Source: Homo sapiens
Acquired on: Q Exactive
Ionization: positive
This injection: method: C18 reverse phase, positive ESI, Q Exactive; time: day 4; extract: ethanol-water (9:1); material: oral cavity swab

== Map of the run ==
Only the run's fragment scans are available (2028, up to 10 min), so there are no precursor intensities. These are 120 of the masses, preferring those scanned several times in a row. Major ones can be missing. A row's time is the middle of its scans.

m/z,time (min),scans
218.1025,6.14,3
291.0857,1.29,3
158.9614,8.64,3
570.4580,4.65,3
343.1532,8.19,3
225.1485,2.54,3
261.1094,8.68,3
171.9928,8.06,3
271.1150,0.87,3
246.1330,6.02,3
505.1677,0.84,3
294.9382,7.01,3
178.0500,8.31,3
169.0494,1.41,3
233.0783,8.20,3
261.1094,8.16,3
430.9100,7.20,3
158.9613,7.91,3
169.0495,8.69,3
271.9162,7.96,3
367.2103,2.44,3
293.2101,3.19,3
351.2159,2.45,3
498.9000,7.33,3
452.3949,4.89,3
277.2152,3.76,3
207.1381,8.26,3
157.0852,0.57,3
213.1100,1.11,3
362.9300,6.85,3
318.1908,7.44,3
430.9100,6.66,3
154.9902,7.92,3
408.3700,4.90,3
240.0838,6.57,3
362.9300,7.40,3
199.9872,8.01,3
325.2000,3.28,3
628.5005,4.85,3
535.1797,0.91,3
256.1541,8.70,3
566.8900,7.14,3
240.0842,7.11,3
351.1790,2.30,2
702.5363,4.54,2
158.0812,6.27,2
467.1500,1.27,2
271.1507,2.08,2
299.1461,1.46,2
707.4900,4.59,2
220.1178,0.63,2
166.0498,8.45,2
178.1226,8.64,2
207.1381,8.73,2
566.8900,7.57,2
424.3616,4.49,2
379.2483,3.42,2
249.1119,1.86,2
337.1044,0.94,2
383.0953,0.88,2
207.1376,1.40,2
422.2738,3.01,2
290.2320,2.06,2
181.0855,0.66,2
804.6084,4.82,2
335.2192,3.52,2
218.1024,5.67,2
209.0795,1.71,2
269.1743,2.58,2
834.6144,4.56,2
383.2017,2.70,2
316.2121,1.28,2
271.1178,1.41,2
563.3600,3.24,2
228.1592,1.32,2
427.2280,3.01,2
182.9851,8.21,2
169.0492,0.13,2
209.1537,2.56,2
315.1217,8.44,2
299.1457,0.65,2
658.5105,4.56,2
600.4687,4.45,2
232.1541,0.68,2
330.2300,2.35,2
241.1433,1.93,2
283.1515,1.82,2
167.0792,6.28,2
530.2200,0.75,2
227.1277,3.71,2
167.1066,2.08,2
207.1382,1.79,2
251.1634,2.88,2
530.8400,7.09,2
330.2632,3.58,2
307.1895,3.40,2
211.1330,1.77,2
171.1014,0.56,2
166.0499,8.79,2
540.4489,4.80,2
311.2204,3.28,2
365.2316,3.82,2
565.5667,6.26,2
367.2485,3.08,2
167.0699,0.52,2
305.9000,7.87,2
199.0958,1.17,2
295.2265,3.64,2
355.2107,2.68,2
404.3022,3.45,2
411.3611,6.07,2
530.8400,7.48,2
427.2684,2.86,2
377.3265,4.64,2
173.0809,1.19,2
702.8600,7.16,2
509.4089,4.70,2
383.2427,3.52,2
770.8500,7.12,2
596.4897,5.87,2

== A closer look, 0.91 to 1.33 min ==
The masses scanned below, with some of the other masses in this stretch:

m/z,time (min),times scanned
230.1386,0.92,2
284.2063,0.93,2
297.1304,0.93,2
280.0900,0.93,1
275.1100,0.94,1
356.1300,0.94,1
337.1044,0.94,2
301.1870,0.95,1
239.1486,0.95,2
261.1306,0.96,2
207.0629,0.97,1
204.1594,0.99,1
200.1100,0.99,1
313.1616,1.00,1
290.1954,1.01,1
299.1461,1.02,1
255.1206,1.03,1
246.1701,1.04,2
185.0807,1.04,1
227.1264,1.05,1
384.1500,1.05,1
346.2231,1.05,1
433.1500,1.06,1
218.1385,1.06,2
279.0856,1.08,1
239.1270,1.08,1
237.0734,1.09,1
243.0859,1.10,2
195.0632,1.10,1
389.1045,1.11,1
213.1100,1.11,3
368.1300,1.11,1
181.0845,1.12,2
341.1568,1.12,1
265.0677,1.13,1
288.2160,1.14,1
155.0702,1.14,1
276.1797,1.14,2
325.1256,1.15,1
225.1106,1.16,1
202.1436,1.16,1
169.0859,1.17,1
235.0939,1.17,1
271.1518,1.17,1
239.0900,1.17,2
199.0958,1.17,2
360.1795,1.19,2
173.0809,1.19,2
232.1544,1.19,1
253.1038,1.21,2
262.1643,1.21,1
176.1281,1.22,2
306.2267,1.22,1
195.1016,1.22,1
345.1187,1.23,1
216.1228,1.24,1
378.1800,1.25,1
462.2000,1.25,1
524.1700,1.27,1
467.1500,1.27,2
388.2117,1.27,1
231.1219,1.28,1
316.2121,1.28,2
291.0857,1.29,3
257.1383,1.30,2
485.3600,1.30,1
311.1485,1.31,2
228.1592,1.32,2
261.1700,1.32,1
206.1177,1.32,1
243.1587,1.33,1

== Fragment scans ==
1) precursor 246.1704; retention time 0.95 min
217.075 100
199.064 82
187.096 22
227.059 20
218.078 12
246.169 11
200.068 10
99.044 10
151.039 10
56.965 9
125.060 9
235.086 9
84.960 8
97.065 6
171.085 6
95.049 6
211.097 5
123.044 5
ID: Likely formula C12H24NO4 ([M]+, ion C12H24NO4+). Some main peaks are unassigned, so the spectrum may be mixed.

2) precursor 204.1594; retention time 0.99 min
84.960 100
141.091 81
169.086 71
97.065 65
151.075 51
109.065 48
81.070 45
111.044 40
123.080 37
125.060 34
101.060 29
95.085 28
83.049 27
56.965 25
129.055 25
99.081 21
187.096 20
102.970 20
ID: Likely formula C10H18O3 ([M+NH4]+, ion C10H22NO3+). Confidence 0.76.
Fragment ions: 81.070: C6H9+; 83.049: C5H7O+; 95.085: C7H11+; 97.065: C6H9O+; 99.081: C6H11O+; 101.060: C5H9O2+; 109.065: C7H9O+; 111.044: C6H7O2+; 141.091: C8H13O2+

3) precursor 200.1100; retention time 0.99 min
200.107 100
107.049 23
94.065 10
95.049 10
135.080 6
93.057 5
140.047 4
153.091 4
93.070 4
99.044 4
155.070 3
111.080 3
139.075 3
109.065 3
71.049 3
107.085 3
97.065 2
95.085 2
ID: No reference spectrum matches. Formula candidates: C10H18NOS+ 0.79. If C10H18NOS+: peaks explained: 111.080 C7H11O+, 109.065 C7H9O+, 107.085 C8H11+, 107.049 C7H7O+, 97.065 C6H9O+, 95.085 C7H11+, 95.049 C6H7O+, 94.065 C6H8N+, 93.070 C7H9+, 71.049 C4H7O+.

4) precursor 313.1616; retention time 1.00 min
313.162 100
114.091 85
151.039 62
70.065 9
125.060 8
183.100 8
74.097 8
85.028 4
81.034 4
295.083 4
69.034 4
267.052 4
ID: Ion formula probably C12H21N6O4+. Confidence 0.51.
Fragment ions: 69.034: C4H5O+; 70.065: C4H8N+; 74.097: C4H12N+; 81.034: C5H5O+; 85.028: C4H5O2+; 114.091: C6H12NO+; 125.060: C7H9O2+; 151.039: C8H7O3+; 183.100: C6H11N6O+; 313.162: precursor

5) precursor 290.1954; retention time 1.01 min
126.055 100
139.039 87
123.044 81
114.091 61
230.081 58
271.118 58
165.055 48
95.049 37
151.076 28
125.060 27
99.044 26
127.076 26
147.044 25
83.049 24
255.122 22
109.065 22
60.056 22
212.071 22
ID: Ion formula probably C14H28NO5+. This scan alone may not settle the call. Confidence 0.89.
Fragment ions: 83.049: C5H7O+; 95.049: C6H7O+; 99.044: C5H7O2+; 109.065: C7H9O+; 123.044: C7H7O2+; 125.060: C7H9O2+; 127.076: C7H11O2+; 139.039: C7H7O3+; 147.044: C9H7O2+; 151.076: C9H11O2+

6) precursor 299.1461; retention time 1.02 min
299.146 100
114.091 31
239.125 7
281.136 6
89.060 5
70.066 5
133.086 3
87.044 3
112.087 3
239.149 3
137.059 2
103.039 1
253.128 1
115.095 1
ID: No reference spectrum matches. Formula candidates: C11H19N6O4+ 0.83. Top candidate: [M+H]+ of C11H18N6O4. If C11H19N6O4+: peaks explained: 281.136 C11H17N6O3+, 239.125 C9H15N6O2+, 133.086 C6H13O3+, 114.091 C6H12NO+, 112.087 C5H10N3+, 103.039 C4H7O3+, 89.060 C4H9O2+, 87.044 C4H7O2+, 70.066 C4H8N+. Losses from the precursor: H2O to 281.136, C2H4O2 to 239.125.

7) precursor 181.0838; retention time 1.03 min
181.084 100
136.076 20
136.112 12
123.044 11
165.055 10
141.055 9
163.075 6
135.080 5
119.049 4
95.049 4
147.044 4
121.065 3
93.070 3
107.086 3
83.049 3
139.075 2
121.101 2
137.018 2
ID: Ion formula probably C8H14NaO3+. This scan alone may not settle the call.

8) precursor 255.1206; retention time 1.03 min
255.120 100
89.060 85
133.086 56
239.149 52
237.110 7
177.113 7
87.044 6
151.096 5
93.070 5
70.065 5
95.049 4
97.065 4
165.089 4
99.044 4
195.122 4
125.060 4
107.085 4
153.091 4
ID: Ion formula probably C11H20NaO5+. This scan alone may not settle the call. Confidence 0.73.
Fragment ions: 87.044: C4H7O2+; 89.060: C4H9O2+; 93.070: C7H9+; 95.049: C6H7O+; 97.065: C6H9O+; 99.044: C5H7O2+; 107.085: C8H11+; 125.060: C7H9O2+; 133.086: C6H13O3+; 151.096: C6H15O4+; 153.091: C9H13O2+; 165.089: C8H14NaO2+ (loss of C3H6O3); 177.113: C8H17O4+ (loss of C3H3NaO); 195.122: C8H19O5+ (loss of C3HNa); 237.110: C11H18NaO4+ (loss of H2O); 255.120: precursor

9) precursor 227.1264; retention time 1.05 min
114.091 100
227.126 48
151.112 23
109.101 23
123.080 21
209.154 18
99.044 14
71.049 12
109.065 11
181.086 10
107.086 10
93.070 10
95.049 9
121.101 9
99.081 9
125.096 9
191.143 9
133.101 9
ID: Ion formula probably C12H19O4+. This scan alone may not settle the call.

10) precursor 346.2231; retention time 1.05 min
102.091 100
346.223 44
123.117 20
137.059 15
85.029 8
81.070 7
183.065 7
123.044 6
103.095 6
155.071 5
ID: Ion formula probably C17H32NO6+. Confidence 0.53.
Fragment ions: 81.070: C6H9+; 85.029: C4H5O2+; 102.091: C5H12NO+; 123.044: C7H7O2+; 123.117: C9H15+; 137.059: C8H9O2+; 155.071: C8H11O3+; 183.065: C9H11O4+; 346.223: precursor

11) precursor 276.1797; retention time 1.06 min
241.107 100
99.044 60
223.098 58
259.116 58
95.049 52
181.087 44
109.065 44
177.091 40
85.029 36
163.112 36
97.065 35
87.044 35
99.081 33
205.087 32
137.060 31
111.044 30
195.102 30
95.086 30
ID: The ion is C13H26NO5+. Another ion of the same compound would help confirm this. Confidence 0.95.
Fragment ions: 85.029: C4H5O2+; 87.044: C4H7O2+; 95.049: C6H7O+; 95.086: C7H11+; 97.065: C6H9O+; 99.044: C5H7O2+; 99.081: C6H11O+; 109.065: C7H9O+; 111.044: C6H7O2+; 137.060: C8H9O2+; 163.112: C11H15O+; 177.091: C11H13O2+; 195.102: C11H15O3+

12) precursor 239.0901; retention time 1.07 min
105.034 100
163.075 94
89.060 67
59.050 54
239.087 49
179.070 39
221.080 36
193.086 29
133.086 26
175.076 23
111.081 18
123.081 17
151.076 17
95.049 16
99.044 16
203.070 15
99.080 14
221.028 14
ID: Ion formula probably C12H15O5+. This scan alone may not settle the call. Confidence 0.77.
Fragment ions: 59.050: C3H7O+; 89.060: C4H9O2+; 95.049: C6H7O+; 99.044: C5H7O2+; 99.080: C6H11O+; 105.034: C7H5O+; 111.081: C7H11O+; 151.076: C9H11O2+ (loss of C3H4O3); 163.075: C10H11O2+ (loss of C2H4O3); 175.076: C11H11O2+ (loss of CH2O2 + H2O); 179.070: C10H11O3+ (loss of C2H4O2); 193.086: C11H13O3+ (loss of CH2O2); 203.070: C12H11O3+ (loss of 2 H2O); 221.080: C12H13O4+ (loss of H2O)

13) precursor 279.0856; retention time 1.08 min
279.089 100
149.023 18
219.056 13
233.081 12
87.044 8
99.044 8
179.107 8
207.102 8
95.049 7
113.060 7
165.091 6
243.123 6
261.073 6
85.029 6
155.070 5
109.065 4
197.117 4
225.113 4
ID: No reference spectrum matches. Formula: undetermined. Losses from the precursor: CH2O2 to 233.081. Fragments with one fitting formula: 155.070 C8H11O3+, 95.049 C6H7O+, 87.044 C4H7O2+, 85.029 C4H5O2+.

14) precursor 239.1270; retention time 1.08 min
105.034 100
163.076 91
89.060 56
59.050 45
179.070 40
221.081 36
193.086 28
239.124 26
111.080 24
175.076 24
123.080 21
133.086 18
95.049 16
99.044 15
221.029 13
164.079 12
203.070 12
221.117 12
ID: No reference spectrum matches. Formula: undetermined. Losses from the precursor: H2O to 221.117, C2H6O to 193.086. Fragments with one fitting formula: 99.044 C5H7O2+, 89.060 C4H9O2+, 59.050 C3H7O+. Possible markers: 89.060 (polyethylene glycol unit).

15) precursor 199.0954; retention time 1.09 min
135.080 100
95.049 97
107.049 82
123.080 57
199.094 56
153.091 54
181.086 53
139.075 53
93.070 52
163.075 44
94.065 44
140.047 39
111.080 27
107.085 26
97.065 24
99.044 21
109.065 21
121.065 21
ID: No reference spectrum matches. Formula: undetermined. Losses from the precursor: H2O to 181.086, 2 H2O to 163.075, CH2O2 to 153.091, C2H4O2 to 139.075. Fragments with one fitting formula: 107.085 C8H11+, 94.065 C6H8N+, 93.070 C7H9+.

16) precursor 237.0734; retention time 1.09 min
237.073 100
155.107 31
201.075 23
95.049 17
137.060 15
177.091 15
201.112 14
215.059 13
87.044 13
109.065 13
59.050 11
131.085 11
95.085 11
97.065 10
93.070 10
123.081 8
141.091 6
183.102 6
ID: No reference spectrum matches. Formula: undetermined. Fragments with one fitting formula: 95.085 C7H11+, 93.070 C7H9+, 87.044 C4H7O2+, 59.050 C3H7O+.

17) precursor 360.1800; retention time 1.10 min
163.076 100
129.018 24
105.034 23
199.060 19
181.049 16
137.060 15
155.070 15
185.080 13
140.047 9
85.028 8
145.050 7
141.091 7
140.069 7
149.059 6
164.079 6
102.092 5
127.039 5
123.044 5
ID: Likely formula C20H22O5 ([M+NH4]+, ion C20H26NO5+). Confidence 0.86. Likely class: Benzene and substituted derivatives.
Fragment ions: 85.028: C4H5O2+; 105.034: C7H5O+; 123.044: C7H7O2+; 127.039: C6H7O3+; 129.018: C5H5O4+; 137.060: C8H9O2+; 141.091: C8H13O2+; 145.050: C6H9O4+; 149.059: C9H9O2+; 155.070: C8H11O3+; 163.076: C10H11O2+; 181.049: C9H9O4+; 185.080: C9H13O4+; 199.060: C9H11O5+

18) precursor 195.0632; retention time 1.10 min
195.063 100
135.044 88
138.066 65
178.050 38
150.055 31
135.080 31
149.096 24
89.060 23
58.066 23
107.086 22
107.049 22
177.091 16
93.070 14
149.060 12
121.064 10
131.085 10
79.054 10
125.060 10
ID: Ion formula probably C8H12NaO4+. This scan alone may not settle the call. Confidence 0.77.
Fragment ions: 79.054: C6H7+; 89.060: C4H9O2+; 93.070: C7H9+; 107.049: C7H7O+; 121.064: C8H9O+; 125.060: C7H9O2+ (loss of CH3NaO2); 135.044: C8H7O2+; 195.063: precursor

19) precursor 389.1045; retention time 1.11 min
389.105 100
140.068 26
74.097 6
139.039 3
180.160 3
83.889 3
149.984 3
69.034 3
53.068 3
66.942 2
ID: The ion is C14H22NaO11+. Another ion of the same compound would help confirm this.

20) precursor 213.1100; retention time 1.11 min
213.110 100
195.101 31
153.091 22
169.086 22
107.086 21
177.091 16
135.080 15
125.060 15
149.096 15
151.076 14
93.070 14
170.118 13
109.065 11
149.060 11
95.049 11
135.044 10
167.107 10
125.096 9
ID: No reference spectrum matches. Formula: undetermined.

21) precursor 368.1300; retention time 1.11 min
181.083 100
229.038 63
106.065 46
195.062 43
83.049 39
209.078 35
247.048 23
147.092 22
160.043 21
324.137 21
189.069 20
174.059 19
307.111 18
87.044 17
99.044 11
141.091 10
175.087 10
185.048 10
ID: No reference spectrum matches. Formula: undetermined. Fragments with one fitting formula: 147.092 C9H11N2+, 106.065 C7H8N+, 87.044 C4H7O2+, 83.049 C5H7O+.

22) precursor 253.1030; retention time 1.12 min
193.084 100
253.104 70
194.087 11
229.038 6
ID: Likely formula C11H18O5 ([M+Na]+, ion C11H18NaO5+). This scan alone may not settle the call. Confidence 0.70.
Fragment ions: 193.084: C9H14NaO3+ (loss of C2H4O2); 253.104: precursor

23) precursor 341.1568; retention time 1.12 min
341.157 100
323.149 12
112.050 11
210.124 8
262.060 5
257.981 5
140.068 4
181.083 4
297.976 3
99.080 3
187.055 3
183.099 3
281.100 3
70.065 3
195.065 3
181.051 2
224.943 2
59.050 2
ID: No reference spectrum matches. Formula: undetermined. Fragments with one fitting formula: 70.065 C4H8N+, 59.050 C3H7O+. Possible markers: 70.065 (proline immonium).

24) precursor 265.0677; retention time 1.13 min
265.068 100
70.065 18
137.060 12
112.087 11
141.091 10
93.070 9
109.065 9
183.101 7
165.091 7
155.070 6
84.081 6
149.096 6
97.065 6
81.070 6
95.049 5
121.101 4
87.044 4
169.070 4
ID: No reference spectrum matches. Formula: undetermined. Fragments with one fitting formula: 93.070 C7H9+, 87.044 C4H7O2+, 84.081 C5H10N+, 81.070 C6H9+. Possible markers: 84.081 (lysine or pipecolate immonium).

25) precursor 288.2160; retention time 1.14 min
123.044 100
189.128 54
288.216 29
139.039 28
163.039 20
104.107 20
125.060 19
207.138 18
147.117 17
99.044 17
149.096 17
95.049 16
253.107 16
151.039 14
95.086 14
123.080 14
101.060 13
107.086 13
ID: Ion formula probably C15H30NO4+. This scan alone may not settle the call. Confidence 0.72.
Fragment ions: 95.049: C6H7O+; 95.086: C7H11+; 99.044: C5H7O2+; 101.060: C5H9O2+; 104.107: C5H14NO+; 107.086: C8H11+; 123.044: C7H7O2+; 125.060: C7H9O2+; 139.039: C7H7O3+; 147.117: C11H15+; 149.096: C10H13O+; 189.128: C13H17O+; 207.138: C13H19O2+; 288.216: precursor

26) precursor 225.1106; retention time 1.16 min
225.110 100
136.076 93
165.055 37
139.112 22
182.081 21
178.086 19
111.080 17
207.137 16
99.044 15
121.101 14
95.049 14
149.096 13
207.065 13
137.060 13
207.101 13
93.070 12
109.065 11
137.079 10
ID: Ion formula probably C10H18NaO4+. This scan alone may not settle the call.

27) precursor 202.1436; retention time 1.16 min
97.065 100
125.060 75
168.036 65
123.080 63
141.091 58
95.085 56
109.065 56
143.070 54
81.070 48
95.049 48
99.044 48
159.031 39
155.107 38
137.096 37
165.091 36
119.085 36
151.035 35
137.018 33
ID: Likely formula C10H16O3 ([M+NH4]+, ion C10H20NO3+). Confidence 0.81.
Fragment ions: 81.070: C6H9+; 95.049: C6H7O+; 95.085: C7H11+; 97.065: C6H9O+; 99.044: C5H7O2+; 109.065: C7H9O+; 119.085: C9H11+; 125.060: C7H9O2+; 137.096: C9H13O+; 141.091: C8H13O2+ (loss of C2H7NO); 143.070: C7H11O3+ (loss of C3H9N); 155.107: C9H15O2+ (loss of CH5NO)

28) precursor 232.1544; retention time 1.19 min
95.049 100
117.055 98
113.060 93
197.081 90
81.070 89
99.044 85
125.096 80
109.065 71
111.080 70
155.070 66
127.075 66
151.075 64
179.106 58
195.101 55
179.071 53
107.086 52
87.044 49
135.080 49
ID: Ion formula probably C11H22NO4+. Confidence 0.83.
Fragment ions: 81.070: C6H9+; 87.044: C4H7O2+; 95.049: C6H7O+; 99.044: C5H7O2+; 107.086: C8H11+; 109.065: C7H9O+; 111.080: C7H11O+; 113.060: C6H9O2+; 117.055: C5H9O3+; 127.075: C7H11O2+; 151.075: C9H11O2+; 155.070: C8H11O3+; 179.106: C11H15O2+ (loss of 2 H2O + NH3)

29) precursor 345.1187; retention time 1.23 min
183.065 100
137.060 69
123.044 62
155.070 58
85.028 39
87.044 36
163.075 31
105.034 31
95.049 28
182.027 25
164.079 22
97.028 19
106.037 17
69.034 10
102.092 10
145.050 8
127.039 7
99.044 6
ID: Likely formula C15H20O9 ([M+H]+, ion C15H21O9+). Confidence 0.96.
Fragment ions: 69.034: C4H5O+; 85.028: C4H5O2+; 87.044: C4H7O2+; 95.049: C6H7O+; 97.028: C5H5O2+; 99.044: C5H7O2+; 105.034: C7H5O+; 123.044: C7H7O2+; 127.039: C6H7O3+; 137.060: C8H9O2+; 145.050: C6H9O4+; 155.070: C8H11O3+; 163.075: C10H11O2+; 183.065: C9H11O4+

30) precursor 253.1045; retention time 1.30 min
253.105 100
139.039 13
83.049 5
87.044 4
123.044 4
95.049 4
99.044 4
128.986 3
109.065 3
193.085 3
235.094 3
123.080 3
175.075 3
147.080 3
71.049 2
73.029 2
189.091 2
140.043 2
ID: Likely formula C11H18O5 ([M+Na]+, ion C11H18NaO5+). This scan alone may not settle the call. Confidence 0.87.
Fragment ions: 71.049: C4H7O+; 73.029: C3H5O2+; 83.049: C5H7O+; 87.044: C4H7O2+; 95.049: C6H7O+; 99.044: C5H7O2+; 109.065: C7H9O+; 123.044: C7H7O2+; 139.039: C7H7O3+; 147.080: C10H11O+; 175.075: C11H11O2+; 193.085: C11H13O3+; 235.094: C11H16NaO4+ (loss of H2O); 253.105: precursor

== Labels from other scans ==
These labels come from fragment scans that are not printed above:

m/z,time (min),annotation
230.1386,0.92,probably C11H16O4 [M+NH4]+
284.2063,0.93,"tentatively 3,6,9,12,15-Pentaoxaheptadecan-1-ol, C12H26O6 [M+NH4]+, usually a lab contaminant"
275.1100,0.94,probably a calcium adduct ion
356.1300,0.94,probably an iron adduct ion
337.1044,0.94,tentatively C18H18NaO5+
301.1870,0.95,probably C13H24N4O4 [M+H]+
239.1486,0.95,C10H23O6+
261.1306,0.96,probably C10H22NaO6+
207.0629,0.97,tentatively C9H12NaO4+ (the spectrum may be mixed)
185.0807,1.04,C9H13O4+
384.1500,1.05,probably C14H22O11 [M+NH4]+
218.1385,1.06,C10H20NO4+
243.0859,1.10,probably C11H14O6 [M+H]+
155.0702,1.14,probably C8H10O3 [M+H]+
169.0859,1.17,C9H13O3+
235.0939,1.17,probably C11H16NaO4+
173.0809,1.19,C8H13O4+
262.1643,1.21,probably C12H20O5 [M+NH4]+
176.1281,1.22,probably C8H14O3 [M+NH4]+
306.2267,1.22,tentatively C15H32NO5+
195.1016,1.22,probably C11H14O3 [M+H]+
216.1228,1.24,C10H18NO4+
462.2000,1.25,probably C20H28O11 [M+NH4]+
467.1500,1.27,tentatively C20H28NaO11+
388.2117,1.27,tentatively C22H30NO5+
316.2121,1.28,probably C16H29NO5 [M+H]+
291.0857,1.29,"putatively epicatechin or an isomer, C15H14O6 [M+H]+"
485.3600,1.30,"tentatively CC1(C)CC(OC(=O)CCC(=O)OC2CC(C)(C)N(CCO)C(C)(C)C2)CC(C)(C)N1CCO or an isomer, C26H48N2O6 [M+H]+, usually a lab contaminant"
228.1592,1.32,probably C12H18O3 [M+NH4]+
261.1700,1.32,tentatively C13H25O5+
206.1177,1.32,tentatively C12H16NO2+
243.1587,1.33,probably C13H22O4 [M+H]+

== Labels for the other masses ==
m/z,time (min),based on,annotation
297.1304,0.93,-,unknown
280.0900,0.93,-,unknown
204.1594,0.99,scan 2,probably C10H18O3 [M+NH4]+
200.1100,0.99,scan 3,unknown
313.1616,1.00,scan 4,tentatively C12H21N6O4+
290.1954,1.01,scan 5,tentatively C14H28NO5+
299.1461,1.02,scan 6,unknown
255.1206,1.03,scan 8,tentatively C11H20NaO5+
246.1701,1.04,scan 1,probably C12H24NO4 [M]+ (the spectrum may be mixed)
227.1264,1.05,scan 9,tentatively C12H19O4+
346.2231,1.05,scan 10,tentatively C17H32NO6+
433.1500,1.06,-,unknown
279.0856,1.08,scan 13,unknown
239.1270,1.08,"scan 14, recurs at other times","unknown (perhaps background, or a peak's tail)"
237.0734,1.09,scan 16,unknown
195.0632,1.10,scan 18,tentatively C8H12NaO4+
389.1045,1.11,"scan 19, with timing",probably [M+Na]+ of the molecule that gives 384.1500 (C14H22O11)
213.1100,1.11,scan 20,unknown
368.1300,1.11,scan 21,unknown
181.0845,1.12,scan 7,tentatively C8H14NaO3+
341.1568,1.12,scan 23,unknown
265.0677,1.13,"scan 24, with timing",probably [M+Na]+ of the molecule that gives 243.0859 (C11H14O6)
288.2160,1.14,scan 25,tentatively C15H30NO4+
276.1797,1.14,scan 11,probably C13H26NO5+
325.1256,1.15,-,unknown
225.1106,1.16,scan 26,tentatively C10H18NaO4+
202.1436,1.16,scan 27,probably C10H16O3 [M+NH4]+
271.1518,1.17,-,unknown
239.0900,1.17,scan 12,tentatively C12H15O5+
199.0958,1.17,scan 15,unknown
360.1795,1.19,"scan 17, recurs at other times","probably C20H22O5 [M+NH4]+ (perhaps background, or a peak's tail)"
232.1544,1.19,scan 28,tentatively C11H22NO4+
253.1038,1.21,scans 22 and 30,probably C11H18O5 [M+Na]+
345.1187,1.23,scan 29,probably C15H20O9 [M+H]+
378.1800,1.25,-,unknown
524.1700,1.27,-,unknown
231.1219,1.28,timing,probably [M+H]+ of the molecule that gives 253.1038 (C11H18O5)
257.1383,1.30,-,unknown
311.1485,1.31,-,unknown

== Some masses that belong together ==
- At 1.05 min, 2 masses probably come from one molecule, C14H22O11: 384.1500 [M+NH4]+ and 389.1045 [M+Na]+.
- At 1.10 min, 2 masses probably come from one molecule, C11H14O6: 243.0859 [M+H]+ and 265.0677 [M+Na]+.
- At 1.21 min, 2 masses probably come from one molecule, C11H18O5: 253.1038 [M+Na]+ and 231.1219 [M+H]+.